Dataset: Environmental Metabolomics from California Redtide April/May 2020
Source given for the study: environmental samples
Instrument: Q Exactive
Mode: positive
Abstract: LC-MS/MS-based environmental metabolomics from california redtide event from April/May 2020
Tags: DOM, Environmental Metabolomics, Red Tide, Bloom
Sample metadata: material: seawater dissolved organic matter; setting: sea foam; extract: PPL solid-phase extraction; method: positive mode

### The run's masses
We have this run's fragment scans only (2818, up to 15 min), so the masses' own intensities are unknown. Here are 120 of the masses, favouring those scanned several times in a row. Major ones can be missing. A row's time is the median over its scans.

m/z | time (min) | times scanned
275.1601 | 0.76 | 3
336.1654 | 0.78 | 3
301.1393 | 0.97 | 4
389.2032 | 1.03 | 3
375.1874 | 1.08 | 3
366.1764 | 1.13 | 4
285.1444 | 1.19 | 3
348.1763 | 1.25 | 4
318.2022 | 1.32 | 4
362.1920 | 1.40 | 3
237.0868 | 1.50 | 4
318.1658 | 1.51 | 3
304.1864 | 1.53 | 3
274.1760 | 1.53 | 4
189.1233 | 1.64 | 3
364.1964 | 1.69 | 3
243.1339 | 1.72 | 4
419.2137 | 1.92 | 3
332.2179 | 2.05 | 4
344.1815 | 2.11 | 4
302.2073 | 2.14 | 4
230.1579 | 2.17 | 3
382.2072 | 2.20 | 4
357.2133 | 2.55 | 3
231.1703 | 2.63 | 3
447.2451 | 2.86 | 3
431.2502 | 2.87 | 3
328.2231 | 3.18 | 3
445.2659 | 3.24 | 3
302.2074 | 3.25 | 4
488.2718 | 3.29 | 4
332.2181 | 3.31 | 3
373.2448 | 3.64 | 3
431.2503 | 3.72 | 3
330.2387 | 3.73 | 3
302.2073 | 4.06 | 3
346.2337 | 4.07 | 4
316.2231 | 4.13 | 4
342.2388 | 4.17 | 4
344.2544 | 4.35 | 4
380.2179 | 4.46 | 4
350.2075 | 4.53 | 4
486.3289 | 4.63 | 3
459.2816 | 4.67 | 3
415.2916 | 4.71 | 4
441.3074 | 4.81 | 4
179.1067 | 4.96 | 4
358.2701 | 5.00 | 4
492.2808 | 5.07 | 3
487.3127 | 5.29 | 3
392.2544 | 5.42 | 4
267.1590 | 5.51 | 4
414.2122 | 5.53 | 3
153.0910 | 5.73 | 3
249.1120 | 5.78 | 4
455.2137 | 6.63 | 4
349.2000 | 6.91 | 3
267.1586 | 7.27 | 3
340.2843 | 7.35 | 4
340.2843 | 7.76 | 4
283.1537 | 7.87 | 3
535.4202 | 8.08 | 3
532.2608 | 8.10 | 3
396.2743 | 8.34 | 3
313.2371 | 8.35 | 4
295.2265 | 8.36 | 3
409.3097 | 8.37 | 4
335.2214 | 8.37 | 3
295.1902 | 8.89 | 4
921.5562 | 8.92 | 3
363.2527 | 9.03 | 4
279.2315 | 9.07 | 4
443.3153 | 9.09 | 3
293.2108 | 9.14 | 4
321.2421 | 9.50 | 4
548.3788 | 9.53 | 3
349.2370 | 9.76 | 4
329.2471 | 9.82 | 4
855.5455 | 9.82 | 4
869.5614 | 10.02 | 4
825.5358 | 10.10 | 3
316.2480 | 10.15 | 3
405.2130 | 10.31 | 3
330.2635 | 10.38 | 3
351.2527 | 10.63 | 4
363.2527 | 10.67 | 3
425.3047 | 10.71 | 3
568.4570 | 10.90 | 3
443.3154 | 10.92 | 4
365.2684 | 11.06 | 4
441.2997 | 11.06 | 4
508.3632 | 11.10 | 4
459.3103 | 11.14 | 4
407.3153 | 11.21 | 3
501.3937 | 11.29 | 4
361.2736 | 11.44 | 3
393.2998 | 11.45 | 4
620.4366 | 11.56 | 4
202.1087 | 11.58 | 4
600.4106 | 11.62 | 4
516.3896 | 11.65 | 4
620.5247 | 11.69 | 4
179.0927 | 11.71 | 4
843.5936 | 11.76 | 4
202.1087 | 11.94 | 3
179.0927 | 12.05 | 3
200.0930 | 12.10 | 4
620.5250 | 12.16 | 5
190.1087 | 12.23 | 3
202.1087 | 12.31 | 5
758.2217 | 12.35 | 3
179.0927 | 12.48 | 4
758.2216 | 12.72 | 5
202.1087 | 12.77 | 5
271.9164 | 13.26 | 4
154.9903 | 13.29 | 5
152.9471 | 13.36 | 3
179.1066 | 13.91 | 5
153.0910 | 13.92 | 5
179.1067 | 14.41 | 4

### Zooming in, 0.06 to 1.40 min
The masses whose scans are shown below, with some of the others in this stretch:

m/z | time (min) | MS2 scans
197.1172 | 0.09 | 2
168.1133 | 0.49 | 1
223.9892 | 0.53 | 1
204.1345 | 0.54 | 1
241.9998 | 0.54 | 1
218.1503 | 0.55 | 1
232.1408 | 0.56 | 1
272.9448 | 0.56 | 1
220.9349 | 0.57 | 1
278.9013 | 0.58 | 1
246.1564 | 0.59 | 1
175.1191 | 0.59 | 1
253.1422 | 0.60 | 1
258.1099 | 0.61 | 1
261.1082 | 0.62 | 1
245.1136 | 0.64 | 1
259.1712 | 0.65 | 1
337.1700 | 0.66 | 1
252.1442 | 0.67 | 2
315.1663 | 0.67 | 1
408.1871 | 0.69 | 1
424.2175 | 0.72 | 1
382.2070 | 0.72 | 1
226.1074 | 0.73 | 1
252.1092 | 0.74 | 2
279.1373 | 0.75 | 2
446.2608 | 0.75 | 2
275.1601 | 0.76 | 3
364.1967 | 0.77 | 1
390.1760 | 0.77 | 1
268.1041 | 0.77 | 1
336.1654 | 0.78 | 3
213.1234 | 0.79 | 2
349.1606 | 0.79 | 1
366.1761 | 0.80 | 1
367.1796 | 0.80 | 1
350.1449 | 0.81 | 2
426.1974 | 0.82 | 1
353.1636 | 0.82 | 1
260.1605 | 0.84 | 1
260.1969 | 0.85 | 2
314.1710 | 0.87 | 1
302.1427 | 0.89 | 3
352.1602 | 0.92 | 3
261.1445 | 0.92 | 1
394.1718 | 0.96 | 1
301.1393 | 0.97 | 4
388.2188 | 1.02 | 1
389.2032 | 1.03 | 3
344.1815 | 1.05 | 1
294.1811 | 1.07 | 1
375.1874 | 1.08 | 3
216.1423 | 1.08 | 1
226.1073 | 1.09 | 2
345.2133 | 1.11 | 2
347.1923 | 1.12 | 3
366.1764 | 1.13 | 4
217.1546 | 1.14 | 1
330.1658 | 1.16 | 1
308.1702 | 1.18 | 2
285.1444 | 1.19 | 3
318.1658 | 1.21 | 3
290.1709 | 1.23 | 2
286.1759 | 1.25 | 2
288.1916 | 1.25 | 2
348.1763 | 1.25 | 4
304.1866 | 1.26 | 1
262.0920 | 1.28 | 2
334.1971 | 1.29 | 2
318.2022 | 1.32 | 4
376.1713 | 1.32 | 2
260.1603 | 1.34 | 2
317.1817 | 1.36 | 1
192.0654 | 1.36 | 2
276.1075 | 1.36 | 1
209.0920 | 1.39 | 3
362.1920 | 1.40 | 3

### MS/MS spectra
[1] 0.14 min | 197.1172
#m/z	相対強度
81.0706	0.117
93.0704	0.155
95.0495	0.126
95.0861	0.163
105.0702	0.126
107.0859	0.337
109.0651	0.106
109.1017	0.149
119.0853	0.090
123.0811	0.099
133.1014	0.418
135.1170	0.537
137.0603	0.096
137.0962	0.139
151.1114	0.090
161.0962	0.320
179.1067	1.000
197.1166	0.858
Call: Level 2: Loliolide | C11H16O3 | [M+H]+ | C1C(O)CC2(C)OC(=O)C=C2C1(C)C.
Peaks:
81.0706 C6H9+
93.0704 C7H9+
95.0495 C6H7O+
95.0861 C7H11+
105.0702 C8H9+
107.0859 C8H11+
109.0651 C7H9O+
109.1017 C8H13+
119.0853 C9H11+
135.1170 C10H15+
137.0603 C8H9O2+
137.0962 C9H13O+
151.1114 C10H15O+
161.0962 C11H13O+
179.1067 C11H15O2+
197.1166 C11H17O3+ precursor

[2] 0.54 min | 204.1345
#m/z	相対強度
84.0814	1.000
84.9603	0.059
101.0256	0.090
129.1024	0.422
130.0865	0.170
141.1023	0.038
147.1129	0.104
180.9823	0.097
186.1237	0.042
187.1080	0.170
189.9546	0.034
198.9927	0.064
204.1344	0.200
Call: Ion C8H18N3O3+, likely [M+H]+ of C8H17N3O3; structure open. Estimated probability 0.97. Class: Carboxylic acids and derivatives.
Structure candidates for C8H17N3O3 [M+H]+, most likely first:
GK dipeptide, NCCCCC(NC(=O)CN)C(=O)O 51%
lysylglycine, NCCCCC(N)C(=O)NCC(=O)O 10%
none of these 39%
Peaks:
84.0814 C5H10N+
129.1024 C6H13N2O+
130.0865 C6H12NO2+
147.1129 C6H15N2O2+
186.1237 C8H16N3O2+
187.1080 C8H15N2O3+
204.1344 C8H18N3O3+ precursor

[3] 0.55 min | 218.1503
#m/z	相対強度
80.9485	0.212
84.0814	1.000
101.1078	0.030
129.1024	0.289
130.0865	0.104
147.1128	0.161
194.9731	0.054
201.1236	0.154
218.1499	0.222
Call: Ion formula C9H20N3O3+; adduct and structure open. Estimated probability 1.00.
Peaks:
84.0814 C5H10N+
129.1024 C6H13N2O+
130.0865 C6H12NO2+
147.1128 C6H15N2O2+
201.1236 C9H17N2O3+
218.1499 C9H20N3O3+ precursor

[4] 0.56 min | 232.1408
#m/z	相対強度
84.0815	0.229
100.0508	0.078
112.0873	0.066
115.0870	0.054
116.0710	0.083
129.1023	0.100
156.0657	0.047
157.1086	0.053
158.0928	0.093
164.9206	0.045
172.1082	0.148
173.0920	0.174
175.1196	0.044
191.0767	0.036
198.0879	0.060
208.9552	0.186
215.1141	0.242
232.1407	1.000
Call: Ion C8H18N5O3+, likely [M+H]+ of C8H17N5O3; structure open. Estimated probability 0.96. Class: Carboxylic acids and derivatives.
Structure candidates for C8H17N5O3 [M+H]+, most likely first:
Gly-Arg, N=C(N)NCCCC(NC(=O)CN)C(=O)O 13%
Arginylglycine, N=C(N)NCCCC(N)C(=O)NCC(=O)O 6%
none of these 81%
Peaks:
84.0815 C5H10N+
100.0508 C3H6N3O+
112.0873 C5H10N3+
115.0870 C5H11N2O+
116.0710 C5H10NO2+
129.1023 C6H13N2O+
157.1086 C6H13N4O+
158.0928 C6H12N3O2+
172.1082 C7H14N3O2+
173.0920 C7H13N2O3+
175.1196 C6H15N4O2+
215.1141 C8H15N4O3+
232.1407 C8H18N5O3+ precursor

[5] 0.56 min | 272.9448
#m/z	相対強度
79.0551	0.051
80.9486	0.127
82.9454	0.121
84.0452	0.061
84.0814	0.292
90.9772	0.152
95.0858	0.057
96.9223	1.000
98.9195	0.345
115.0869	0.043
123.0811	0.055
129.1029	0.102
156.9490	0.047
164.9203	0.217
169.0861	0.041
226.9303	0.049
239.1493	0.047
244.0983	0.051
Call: No confident formula. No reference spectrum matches.

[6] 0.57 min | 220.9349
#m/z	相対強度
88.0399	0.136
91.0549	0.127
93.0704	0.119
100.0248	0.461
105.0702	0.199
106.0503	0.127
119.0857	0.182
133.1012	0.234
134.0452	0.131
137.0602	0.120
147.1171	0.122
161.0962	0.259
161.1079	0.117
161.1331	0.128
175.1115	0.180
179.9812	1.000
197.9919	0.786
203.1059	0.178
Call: Likely inorganic or metal-containing ion. This scan alone may not settle the call. Estimated probability 0.78.

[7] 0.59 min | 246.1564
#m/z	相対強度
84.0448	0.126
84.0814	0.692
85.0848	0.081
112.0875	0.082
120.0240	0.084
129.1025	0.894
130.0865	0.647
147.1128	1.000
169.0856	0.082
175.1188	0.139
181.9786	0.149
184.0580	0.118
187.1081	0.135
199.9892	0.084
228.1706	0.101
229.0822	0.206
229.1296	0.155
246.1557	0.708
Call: Ion C9H20N5O3+, likely [M+H]+ of C9H19N5O3; structure open. Estimated probability 0.93.
Structure candidates for C9H19N5O3 [M+H]+, most likely first:
alanylarginine, CC(N)C(=O)NC(CCCN=C(N)N)C(=O)O 8%
Arginylalanine, CC(NC(=O)C(N)CCCNC(=N)N)C(=O)O 8%
none of these 84%
Peaks:
84.0448 C4H6NO+
84.0814 C5H10N+
112.0875 C5H10N3+
129.1025 C6H13N2O+
130.0865 C6H12NO2+
147.1128 C6H15N2O2+
175.1188 C6H15N4O2+
187.1081 C8H15N2O3+
229.1296 C9H17N4O3+
246.1557 C9H20N5O3+ precursor

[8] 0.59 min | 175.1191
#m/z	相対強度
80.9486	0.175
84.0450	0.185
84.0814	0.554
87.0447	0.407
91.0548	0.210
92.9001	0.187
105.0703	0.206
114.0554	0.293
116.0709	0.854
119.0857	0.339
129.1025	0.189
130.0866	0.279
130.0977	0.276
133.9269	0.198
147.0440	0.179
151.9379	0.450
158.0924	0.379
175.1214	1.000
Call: Losses from the precursor: NH3 to 158.0924, CH3NO to 130.0977. Fragments with one fitting formula: 158.0924 C6H12N3O2+, 130.0977 C5H12N3O+, 130.0866 C6H12NO2+, 129.1025 C6H13N2O+, 116.0709 C5H10NO2+, 114.0554 C5H8NO2+, 84.0450 C4H6NO+. Commonly read as 84.0450 (glutamate or glutamine fragment), though other structures fit. No confident formula. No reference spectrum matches.

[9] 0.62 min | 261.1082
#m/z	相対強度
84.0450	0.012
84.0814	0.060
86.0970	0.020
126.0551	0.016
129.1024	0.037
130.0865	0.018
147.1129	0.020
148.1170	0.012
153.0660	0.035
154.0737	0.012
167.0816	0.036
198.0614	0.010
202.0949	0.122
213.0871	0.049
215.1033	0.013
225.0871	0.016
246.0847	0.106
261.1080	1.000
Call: Ion C10H17N2O6+, likely [M+H]+ of C10H16N2O6; structure open. Estimated probability 0.95. Class: Carboxylic acids and derivatives.
Structure candidates for C10H16N2O6 [M+H]+, most likely first:
COC1=C(N)CC(O)(CO)C(O)C1=NCC(=O)O (in silico) 12%
COC1=C(N)C(O)C(O)(CO)CC1=NCC(=O)O (in silico) 7%
none of these 81%
Peaks:
84.0450 C4H6NO+
84.0814 C5H10N+
86.0970 C5H12N+
126.0551 C6H8NO2+
129.1024 C6H13N2O+
130.0865 C6H12NO2+
147.1129 C6H15N2O2+
153.0660 C7H9N2O2+
167.0816 C8H11N2O2+
213.0871 C9H13N2O4+
215.1033 C9H15N2O4+
225.0871 C10H13N2O4+
246.0847 C9H14N2O6+•
261.1080 C10H17N2O6+ precursor

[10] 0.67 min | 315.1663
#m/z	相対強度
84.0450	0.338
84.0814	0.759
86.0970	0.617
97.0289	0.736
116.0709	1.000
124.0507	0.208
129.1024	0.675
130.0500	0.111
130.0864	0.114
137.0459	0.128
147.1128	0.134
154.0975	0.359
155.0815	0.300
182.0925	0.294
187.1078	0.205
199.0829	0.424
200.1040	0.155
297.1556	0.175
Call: Ion C13H23N4O5+, likely [M+H]+ of C13H22N4O5; structure open. Estimated probability 0.80.
Structure candidates for C13H22N4O5 [M+H]+, most likely first:
Gln-Ala-Pro, CC(NC(=O)C(N)CCC(N)=O)C(=O)N1CCCC1C(=O)O 21%
Ala-Gln-Pro, CC(N)C(=O)NC(CCC(N)=O)C(=O)N1CCCC1C(=O)O 9%
none of these 70%
Peaks:
84.0450 C4H6NO+
84.0814 C5H10N+
86.0970 C5H12N+
97.0289 C5H5O2+
116.0709 C5H10NO2+
124.0507 C5H6N3O+
129.1024 C6H13N2O+
130.0500 C5H8NO3+
130.0864 C6H12NO2+
137.0459 C5H5N4O+
147.1128 C6H15N2O2+
154.0975 C7H12N3O+
155.0815 C7H11N2O2+
182.0925 C8H12N3O2+
187.1078 C8H15N2O3+
199.0829 C7H11N4O3+
200.1040 C8H14N3O3+
297.1556 C13H21N4O4+

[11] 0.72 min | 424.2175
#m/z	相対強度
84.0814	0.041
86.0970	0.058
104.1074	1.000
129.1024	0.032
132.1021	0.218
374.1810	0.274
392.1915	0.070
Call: Level 4: C18H34NO10+.
Peaks:
374.1810 C17H28NO8+
392.1915 C17H30NO9+

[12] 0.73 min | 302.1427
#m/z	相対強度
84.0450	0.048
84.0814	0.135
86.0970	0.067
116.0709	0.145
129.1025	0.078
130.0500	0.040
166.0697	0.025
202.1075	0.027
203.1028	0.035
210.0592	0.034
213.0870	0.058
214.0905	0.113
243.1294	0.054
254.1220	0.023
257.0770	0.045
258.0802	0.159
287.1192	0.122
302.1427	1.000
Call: Ion C13H21N2O6+, likely [M+H]+ of C13H20N2O6; structure open. Estimated probability 0.91. Class: Carboxylic acids and derivatives. What was isolated is the M+1 isotope of that ion.

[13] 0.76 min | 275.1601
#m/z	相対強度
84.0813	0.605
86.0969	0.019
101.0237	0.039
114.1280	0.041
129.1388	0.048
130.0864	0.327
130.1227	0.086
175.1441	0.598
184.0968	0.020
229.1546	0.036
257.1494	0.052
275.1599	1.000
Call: Ion C12H23N2O5+, likely [M+H]+ of C12H22N2O5; structure open. Estimated probability 0.97.
Structure candidates for C12H22N2O5 [M+H]+, most likely first:
CN(C)CCCCC(NC(=O)CCC(=O)O)C(=O)O (in silico) 12%
none of these 88%
Peaks:
84.0813 C5H10N+
101.0237 C4H5O3+
114.1280 C7H16N+
129.1388 C7H17N2+
130.0864 C6H12NO2+
130.1227 C7H16NO+
175.1441 C8H19N2O2+
229.1546 C11H21N2O3+
257.1494 C12H21N2O4+
275.1599 C12H23N2O5+ precursor

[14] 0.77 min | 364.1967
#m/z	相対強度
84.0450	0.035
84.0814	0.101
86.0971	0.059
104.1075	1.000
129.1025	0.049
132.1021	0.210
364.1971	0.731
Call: Fragments with one fitting formula: 132.1021 C6H14NO2+, 104.1075 C5H14NO+, 86.0971 C5H12N+, 84.0814 C5H10N+. Commonly read as 104.1075 (choline), though other structures fit. Candidate ion formulas, none certain: C16H30NO8+, score 0.85. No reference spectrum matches.

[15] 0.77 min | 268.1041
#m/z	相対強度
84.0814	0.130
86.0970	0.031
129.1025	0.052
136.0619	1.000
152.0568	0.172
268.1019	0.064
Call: Tentatively Adenosine, Nc1ncnc2c1ncn2C1OC(CO)C(O)C1O (C10H13N5O4, [M+H]+). Estimated probability 0.66.
Structure candidates for C10H13N5O4 [M+H]+, most likely first:
Adenosine, Nc1ncnc2c1ncn2C1OC(CO)C(O)C1O 66%
none of these 34%
Peaks:
84.0814 C5H10N+
136.0619 C5H6N5+
152.0568 C5H6N5O+
268.1019 C10H14N5O4+ precursor

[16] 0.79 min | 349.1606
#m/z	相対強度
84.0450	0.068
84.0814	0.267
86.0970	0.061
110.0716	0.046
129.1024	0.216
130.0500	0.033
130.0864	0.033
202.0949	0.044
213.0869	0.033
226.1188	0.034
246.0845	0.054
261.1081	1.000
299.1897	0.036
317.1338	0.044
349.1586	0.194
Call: Tentative composition C14H25N2O8+. Another ion of the same compound would help confirm this. Estimated probability 0.73.
Peaks:
84.0450 C4H6NO+
84.0814 C5H10N+
86.0970 C5H12N+
129.1024 C6H13N2O+
261.1081 C10H17N2O6+
317.1338 C13H21N2O7+
349.1586 C14H25N2O8+ precursor

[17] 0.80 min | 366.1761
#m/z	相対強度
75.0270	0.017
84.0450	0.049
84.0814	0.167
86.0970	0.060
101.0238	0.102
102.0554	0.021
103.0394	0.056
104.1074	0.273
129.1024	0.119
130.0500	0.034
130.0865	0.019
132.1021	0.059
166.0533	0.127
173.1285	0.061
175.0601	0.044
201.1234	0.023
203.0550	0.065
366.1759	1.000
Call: Fragments with one fitting formula: 173.1285 C8H17N2O2+, 132.1021 C6H14NO2+, 130.0865 C6H12NO2+, 130.0500 C5H8NO3+, 129.1024 C6H13N2O+, 104.1074 C5H14NO+, 103.0394 C4H7O3+, 102.0554 C4H8NO2+, 101.0238 C4H5O3+, 86.0970 C5H12N+, 84.0814 C5H10N+, 84.0450 C4H6NO+. Commonly read as 104.1074 (choline), 86.0970 (leucine or isoleucine immonium), 84.0814 (lysine or pipecolate immonium), though other structures fit. No confident formula. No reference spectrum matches.

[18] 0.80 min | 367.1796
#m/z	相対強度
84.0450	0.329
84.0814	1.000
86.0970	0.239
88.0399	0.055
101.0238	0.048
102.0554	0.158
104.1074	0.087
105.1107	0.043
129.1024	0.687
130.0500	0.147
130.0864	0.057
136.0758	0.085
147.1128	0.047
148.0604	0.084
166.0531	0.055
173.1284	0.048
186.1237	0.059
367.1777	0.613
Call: Fragments with one fitting formula: 148.0604 C5H10NO4+, 136.0758 C8H10NO+, 130.0864 C6H12NO2+, 130.0500 C5H8NO3+, 129.1024 C6H13N2O+, 104.1074 C5H14NO+, 102.0554 C4H8NO2+, 88.0399 C3H6NO2+, 86.0970 C5H12N+, 84.0814 C5H10N+, 84.0450 C4H6NO+. Commonly read as 86.0970 (leucine or isoleucine immonium), 84.0814 (lysine or pipecolate immonium), 84.0450 (glutamate or glutamine fragment), though other structures fit. Candidate ion formulas, none certain: C17H27N4O3S+, score 0.30. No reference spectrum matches.

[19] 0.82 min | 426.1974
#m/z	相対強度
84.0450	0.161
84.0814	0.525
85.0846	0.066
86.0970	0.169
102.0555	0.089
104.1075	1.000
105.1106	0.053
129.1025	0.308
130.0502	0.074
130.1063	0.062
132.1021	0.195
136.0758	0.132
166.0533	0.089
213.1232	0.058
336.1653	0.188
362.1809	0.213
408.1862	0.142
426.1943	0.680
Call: Fragments with one fitting formula: 136.0758 C8H10NO+, 132.1021 C6H14NO2+, 130.0502 C5H8NO3+, 129.1025 C6H13N2O+, 104.1075 C5H14NO+, 102.0555 C4H8NO2+, 86.0970 C5H12N+, 84.0814 C5H10N+, 84.0450 C4H6NO+. Commonly read as 104.1075 (choline), 86.0970 (leucine or isoleucine immonium), 84.0814 (lysine or pipecolate immonium), though other structures fit. Candidate ion formulas, none certain: C18H28N5O7+, score 0.14. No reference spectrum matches.

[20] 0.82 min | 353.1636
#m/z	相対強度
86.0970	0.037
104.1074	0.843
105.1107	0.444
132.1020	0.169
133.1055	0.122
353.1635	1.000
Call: Fragments with one fitting formula: 132.1020 C6H14NO2+, 104.1074 C5H14NO+. Commonly read as 104.1074 (choline), though other structures fit. No confident formula. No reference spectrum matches.

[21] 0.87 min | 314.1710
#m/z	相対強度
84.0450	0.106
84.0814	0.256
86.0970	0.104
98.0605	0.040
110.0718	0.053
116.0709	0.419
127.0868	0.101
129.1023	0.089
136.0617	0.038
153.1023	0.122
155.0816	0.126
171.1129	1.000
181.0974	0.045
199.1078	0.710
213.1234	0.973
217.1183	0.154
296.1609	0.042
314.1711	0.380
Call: [M+H]+ of C14H23N3O5; a weak lead is Thr-Pro-Pro, CC(O)C(N)C(=O)N1CCCC1C(=O)N1CCCC1C(=O)O or something close to it. Estimated probability 0.50.
Structure candidates for C14H23N3O5 [M+H]+, most likely first:
Thr-Pro-Pro, CC(O)C(N)C(=O)N1CCCC1C(=O)N1CCCC1C(=O)O 41%
Pro-Thr-Pro, CC(O)C(NC(=O)C1CCCN1)C(=O)N1CCCC1C(=O)O 4%
none of these 55%
Peaks:
84.0450 C4H6NO+
84.0814 C5H10N+
86.0970 C5H12N+
98.0605 C5H8NO+
110.0718 C5H8N3+
116.0709 C5H10NO2+
127.0868 C6H11N2O+
129.1023 C6H13N2O+
153.1023 C8H13N2O+
155.0816 C7H11N2O2+
171.1129 C8H15N2O2+
181.0974 C9H13N2O2+
199.1078 C9H15N2O3+
213.1234 C10H17N2O3+
217.1183 C9H17N2O4+
296.1609 C14H22N3O4+
314.1711 C14H24N3O5+ precursor

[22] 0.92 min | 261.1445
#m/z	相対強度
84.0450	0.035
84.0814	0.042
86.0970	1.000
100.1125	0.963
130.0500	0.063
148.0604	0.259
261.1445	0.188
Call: [M+H]+ of C11H20N2O5; probably Leu-Glu, CC(C)CC(N)C(=O)NC(CCC(=O)O)C(=O)O or a near isomer. Estimated probability 0.83.
Peaks:
84.0814 C5H10N+
86.0970 C5H12N+
100.1125 C6H14N+
130.0500 C5H8NO3+
148.0604 C5H10NO4+
261.1445 C11H21N2O5+ precursor

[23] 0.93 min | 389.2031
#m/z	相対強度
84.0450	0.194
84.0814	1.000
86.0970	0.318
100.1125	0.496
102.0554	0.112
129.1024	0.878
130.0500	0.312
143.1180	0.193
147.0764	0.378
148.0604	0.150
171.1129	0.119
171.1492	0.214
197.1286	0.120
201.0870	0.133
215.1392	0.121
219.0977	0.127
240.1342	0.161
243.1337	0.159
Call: Tentative composition C16H29N4O7+. This scan alone may not settle the call. Estimated probability 0.78.
Peaks:
84.0450 C4H6NO+
84.0814 C5H10N+
86.0970 C5H12N+
100.1125 C6H14N+
102.0554 C4H8NO2+
129.1024 C6H13N2O+
130.0500 C5H8NO3+
143.1180 C7H15N2O+
147.0764 C5H11N2O3+
148.0604 C5H10NO4+
171.1129 C8H15N2O2+
171.1492 C9H19N2O+
197.1286 C10H17N2O2+
201.0870 C8H13N2O4+
215.1392 C10H19N2O3+
219.0977 C8H15N2O5+
240.1342 C11H18N3O3+
243.1337 C11H19N2O4+

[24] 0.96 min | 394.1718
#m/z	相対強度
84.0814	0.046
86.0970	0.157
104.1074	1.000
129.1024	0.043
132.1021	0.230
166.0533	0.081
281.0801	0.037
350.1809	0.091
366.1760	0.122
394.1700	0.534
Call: Fragments with one fitting formula: 132.1021 C6H14NO2+, 104.1074 C5H14NO+, 86.0970 C5H12N+. Commonly read as 104.1074 (choline), 86.0970 (leucine or isoleucine immonium), though other structures fit. No confident formula. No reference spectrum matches.

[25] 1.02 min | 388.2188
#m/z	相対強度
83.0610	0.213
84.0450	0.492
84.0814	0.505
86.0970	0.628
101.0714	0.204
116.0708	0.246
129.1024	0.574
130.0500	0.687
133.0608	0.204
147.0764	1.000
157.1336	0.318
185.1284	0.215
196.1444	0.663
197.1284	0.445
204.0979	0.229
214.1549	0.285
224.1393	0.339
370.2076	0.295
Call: [M+H]+ of C16H29N5O6; a weak lead is Gln-Leu-Gln, CC(C)CC(NC(=O)C(N)CCC(N)=O)C(=O)NC(CCC(N)=O)C(=O)O or something close to it. Estimated probability 0.51.
Structure candidates for C16H29N5O6 [M+H]+, most likely first:
Gln-Leu-Gln, CC(C)CC(NC(=O)C(N)CCC(N)=O)C(=O)NC(CCC(N)=O)C(=O)O 14%
none of these 86%
Peaks:
83.0610 C4H7N2+
84.0450 C4H6NO+
84.0814 C5H10N+
86.0970 C5H12N+
101.0714 C4H9N2O+
116.0708 C5H10NO2+
129.1024 C6H13N2O+
130.0500 C5H8NO3+
133.0608 C4H9N2O3+
147.0764 C5H11N2O3+
157.1336 C8H17N2O+
185.1284 C9H17N2O2+
196.1444 C10H18N3O+
197.1284 C10H17N2O2+
204.0979 C7H14N3O4+
214.1549 C10H20N3O2+
224.1393 C11H18N3O2+

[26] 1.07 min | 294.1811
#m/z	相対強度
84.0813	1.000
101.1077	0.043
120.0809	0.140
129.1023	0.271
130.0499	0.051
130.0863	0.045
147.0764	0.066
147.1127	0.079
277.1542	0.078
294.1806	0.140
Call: [M+H]+ of C15H23N3O3; a weak lead is Lysylphenylalanine, NCCCCC(N)C(=O)NC(Cc1ccccc1)C(=O)O or something close to it. Estimated probability 0.58.
Peaks:
84.0813 C5H10N+
101.1077 C5H13N2+
120.0809 C8H10N+
129.1023 C6H13N2O+
130.0499 C5H8NO3+
130.0863 C6H12NO2+
147.0764 C5H11N2O3+
147.1127 C6H15N2O2+
277.1542 C15H21N2O3+
294.1806 C15H24N3O3+ precursor

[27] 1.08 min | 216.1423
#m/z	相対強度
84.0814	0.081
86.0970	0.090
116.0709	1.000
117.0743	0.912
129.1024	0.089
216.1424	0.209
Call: Ion C10H19N2O3+, likely [M+H]+ of C10H18N2O3; structure open. What was isolated is the M+1 isotope of that ion. Estimated probability 0.88.

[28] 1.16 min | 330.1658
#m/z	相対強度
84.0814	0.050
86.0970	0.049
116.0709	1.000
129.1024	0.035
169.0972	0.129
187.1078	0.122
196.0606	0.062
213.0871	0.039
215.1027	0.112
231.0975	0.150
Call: [M+H]+ of C14H23N3O6; probably Val-Asp-Pro, CC(C)C(N)C(=O)NC(CC(=O)O)C(=O)N1CCCC1C(=O)O or a near isomer. Estimated probability 0.75.
Peaks:
84.0814 C5H10N+
86.0970 C5H12N+
116.0709 C5H10NO2+
169.0972 C8H13N2O2+
187.1078 C8H15N2O3+
196.0606 C9H10NO4+
215.1027 C9H15N2O4+
231.0975 C9H15N2O5+

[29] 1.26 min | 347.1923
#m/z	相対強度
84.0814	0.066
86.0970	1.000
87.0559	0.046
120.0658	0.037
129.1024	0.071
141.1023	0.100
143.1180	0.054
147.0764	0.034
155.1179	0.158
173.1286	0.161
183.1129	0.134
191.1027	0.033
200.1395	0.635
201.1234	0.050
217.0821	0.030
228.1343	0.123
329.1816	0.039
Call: Comes out with scan 28, and together they fit one molecule, C14H23N3O6, as [M+H]+ there and [M+NH4]+ here. So this ion is probably C14H27N4O6+.
Peaks:
84.0814 C5H10N+
86.0970 C5H12N+
87.0559 C3H7N2O+
129.1024 C6H13N2O+
141.1023 C7H13N2O+
143.1180 C7H15N2O+
155.1179 C8H15N2O+
173.1286 C8H17N2O2+
183.1129 C9H15N2O2+
200.1395 C9H18N3O2+
201.1234 C9H17N2O3+
228.1343 C10H18N3O3+

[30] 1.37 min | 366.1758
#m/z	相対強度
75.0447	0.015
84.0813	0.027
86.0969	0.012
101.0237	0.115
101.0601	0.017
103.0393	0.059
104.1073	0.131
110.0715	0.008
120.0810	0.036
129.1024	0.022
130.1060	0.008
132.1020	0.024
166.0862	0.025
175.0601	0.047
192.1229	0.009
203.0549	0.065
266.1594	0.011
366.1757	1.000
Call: Tentative composition C15H28NO9+. Estimated probability 0.73.
Peaks:
75.0447 C3H7O2+
84.0813 C5H10N+
86.0969 C5H12N+
101.0237 C4H5O3+
101.0601 C5H9O2+
103.0393 C4H7O3+
104.1073 C5H14NO+
120.0810 C8H10N+
132.1020 C6H14NO2+
166.0862 C9H12NO2+
175.0601 C7H11O5+
192.1229 C8H18NO4+
203.0549 C8H11O6+
266.1594 C11H24NO6+
366.1757 C15H28NO9+ precursor

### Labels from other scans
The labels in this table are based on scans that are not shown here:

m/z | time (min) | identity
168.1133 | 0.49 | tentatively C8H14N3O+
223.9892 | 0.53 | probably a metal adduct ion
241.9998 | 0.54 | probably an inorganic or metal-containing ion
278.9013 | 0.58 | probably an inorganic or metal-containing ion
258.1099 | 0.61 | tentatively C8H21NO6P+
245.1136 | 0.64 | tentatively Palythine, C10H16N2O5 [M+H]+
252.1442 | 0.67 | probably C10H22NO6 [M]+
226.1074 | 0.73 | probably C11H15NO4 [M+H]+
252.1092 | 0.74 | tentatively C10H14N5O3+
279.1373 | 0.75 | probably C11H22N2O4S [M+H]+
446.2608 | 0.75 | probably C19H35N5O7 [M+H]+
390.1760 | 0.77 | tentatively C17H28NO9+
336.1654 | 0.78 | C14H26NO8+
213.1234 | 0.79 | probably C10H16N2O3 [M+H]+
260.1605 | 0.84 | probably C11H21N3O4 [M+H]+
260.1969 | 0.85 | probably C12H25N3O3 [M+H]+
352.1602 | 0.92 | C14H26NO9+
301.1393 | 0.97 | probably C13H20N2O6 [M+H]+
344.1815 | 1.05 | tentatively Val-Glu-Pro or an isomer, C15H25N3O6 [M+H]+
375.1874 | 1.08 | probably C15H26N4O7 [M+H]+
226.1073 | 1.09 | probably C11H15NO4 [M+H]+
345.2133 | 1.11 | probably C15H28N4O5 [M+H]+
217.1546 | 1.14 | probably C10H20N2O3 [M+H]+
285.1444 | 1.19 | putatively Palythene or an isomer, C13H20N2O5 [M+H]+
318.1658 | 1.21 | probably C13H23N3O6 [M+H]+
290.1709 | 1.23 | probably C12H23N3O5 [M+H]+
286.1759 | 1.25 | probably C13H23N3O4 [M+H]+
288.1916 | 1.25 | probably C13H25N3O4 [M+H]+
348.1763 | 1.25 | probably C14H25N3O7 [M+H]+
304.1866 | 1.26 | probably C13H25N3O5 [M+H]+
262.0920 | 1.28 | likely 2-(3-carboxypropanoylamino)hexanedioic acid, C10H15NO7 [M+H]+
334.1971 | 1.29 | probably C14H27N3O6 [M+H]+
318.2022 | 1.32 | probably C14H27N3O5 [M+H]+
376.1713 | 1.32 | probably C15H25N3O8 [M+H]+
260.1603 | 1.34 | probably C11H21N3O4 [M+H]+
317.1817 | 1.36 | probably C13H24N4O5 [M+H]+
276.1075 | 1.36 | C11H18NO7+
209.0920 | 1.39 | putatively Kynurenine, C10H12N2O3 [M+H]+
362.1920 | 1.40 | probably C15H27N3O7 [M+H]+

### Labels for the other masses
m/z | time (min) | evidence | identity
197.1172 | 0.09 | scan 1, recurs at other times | putatively Loliolide, C11H16O3 [M+H]+ (perhaps background, or a peak's tail)
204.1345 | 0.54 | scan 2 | probably C8H17N3O3 [M+H]+
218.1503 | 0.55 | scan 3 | C9H20N3O3+
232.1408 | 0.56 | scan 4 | probably C8H17N5O3 [M+H]+
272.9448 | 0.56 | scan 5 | no label
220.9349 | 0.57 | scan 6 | probably an inorganic or metal-containing ion
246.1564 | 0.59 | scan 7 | probably C9H19N5O3 [M+H]+
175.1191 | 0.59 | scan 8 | no label
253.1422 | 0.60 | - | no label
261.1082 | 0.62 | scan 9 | probably C10H16N2O6 [M+H]+
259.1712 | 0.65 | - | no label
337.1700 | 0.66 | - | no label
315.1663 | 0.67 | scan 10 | probably C13H22N4O5 [M+H]+
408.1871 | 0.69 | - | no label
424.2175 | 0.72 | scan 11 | C18H34NO10+
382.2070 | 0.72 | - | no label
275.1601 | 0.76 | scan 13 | probably C12H22N2O5 [M+H]+
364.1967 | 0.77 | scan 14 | no label
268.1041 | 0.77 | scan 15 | tentatively Adenosine, C10H13N5O4 [M+H]+
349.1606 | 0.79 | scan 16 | tentatively C14H25N2O8+
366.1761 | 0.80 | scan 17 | no label
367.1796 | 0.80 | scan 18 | no label
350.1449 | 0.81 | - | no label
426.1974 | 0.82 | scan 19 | no label
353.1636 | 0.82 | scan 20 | no label
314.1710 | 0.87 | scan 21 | tentatively Thr-Pro-Pro or an isomer, C14H23N3O5 [M+H]+
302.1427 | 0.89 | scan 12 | perhaps an isotope peak of C13H21N2O6+
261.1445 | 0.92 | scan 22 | likely Leu-Glu or an isomer, C11H20N2O5 [M+H]+
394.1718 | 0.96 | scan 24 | no label
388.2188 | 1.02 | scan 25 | tentatively Gln-Leu-Gln or an isomer, C16H29N5O6 [M+H]+
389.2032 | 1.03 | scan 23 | tentatively C16H29N4O7+
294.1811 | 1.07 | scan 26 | tentatively Lysylphenylalanine or an isomer, C15H23N3O3 [M+H]+
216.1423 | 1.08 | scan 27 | perhaps an isotope peak of C10H19N2O3+
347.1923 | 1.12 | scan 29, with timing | probably [M+NH4]+ of the molecule that gives 330.1658 (likely Val-Asp-Pro or an isomer)
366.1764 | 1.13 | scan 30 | tentatively C15H28NO9+
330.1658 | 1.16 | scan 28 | likely Val-Asp-Pro or an isomer, C14H23N3O6 [M+H]+
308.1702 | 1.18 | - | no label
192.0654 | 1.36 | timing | probably [M+H-NH3]+ of the molecule that gives 209.0920 (putatively Kynurenine)

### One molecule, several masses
- At 1.16 min, 2 masses probably come from one molecule, likely Val-Asp-Pro or an isomer (C14H23N3O6): 330.1658 [M+H]+ and 347.1923 [M+NH4]+.
- At 1.39 min, 2 masses probably come from one molecule, putatively Kynurenine (C10H12N2O3): 209.0920 [M+H]+ and 192.0654 [M+H-NH3]+.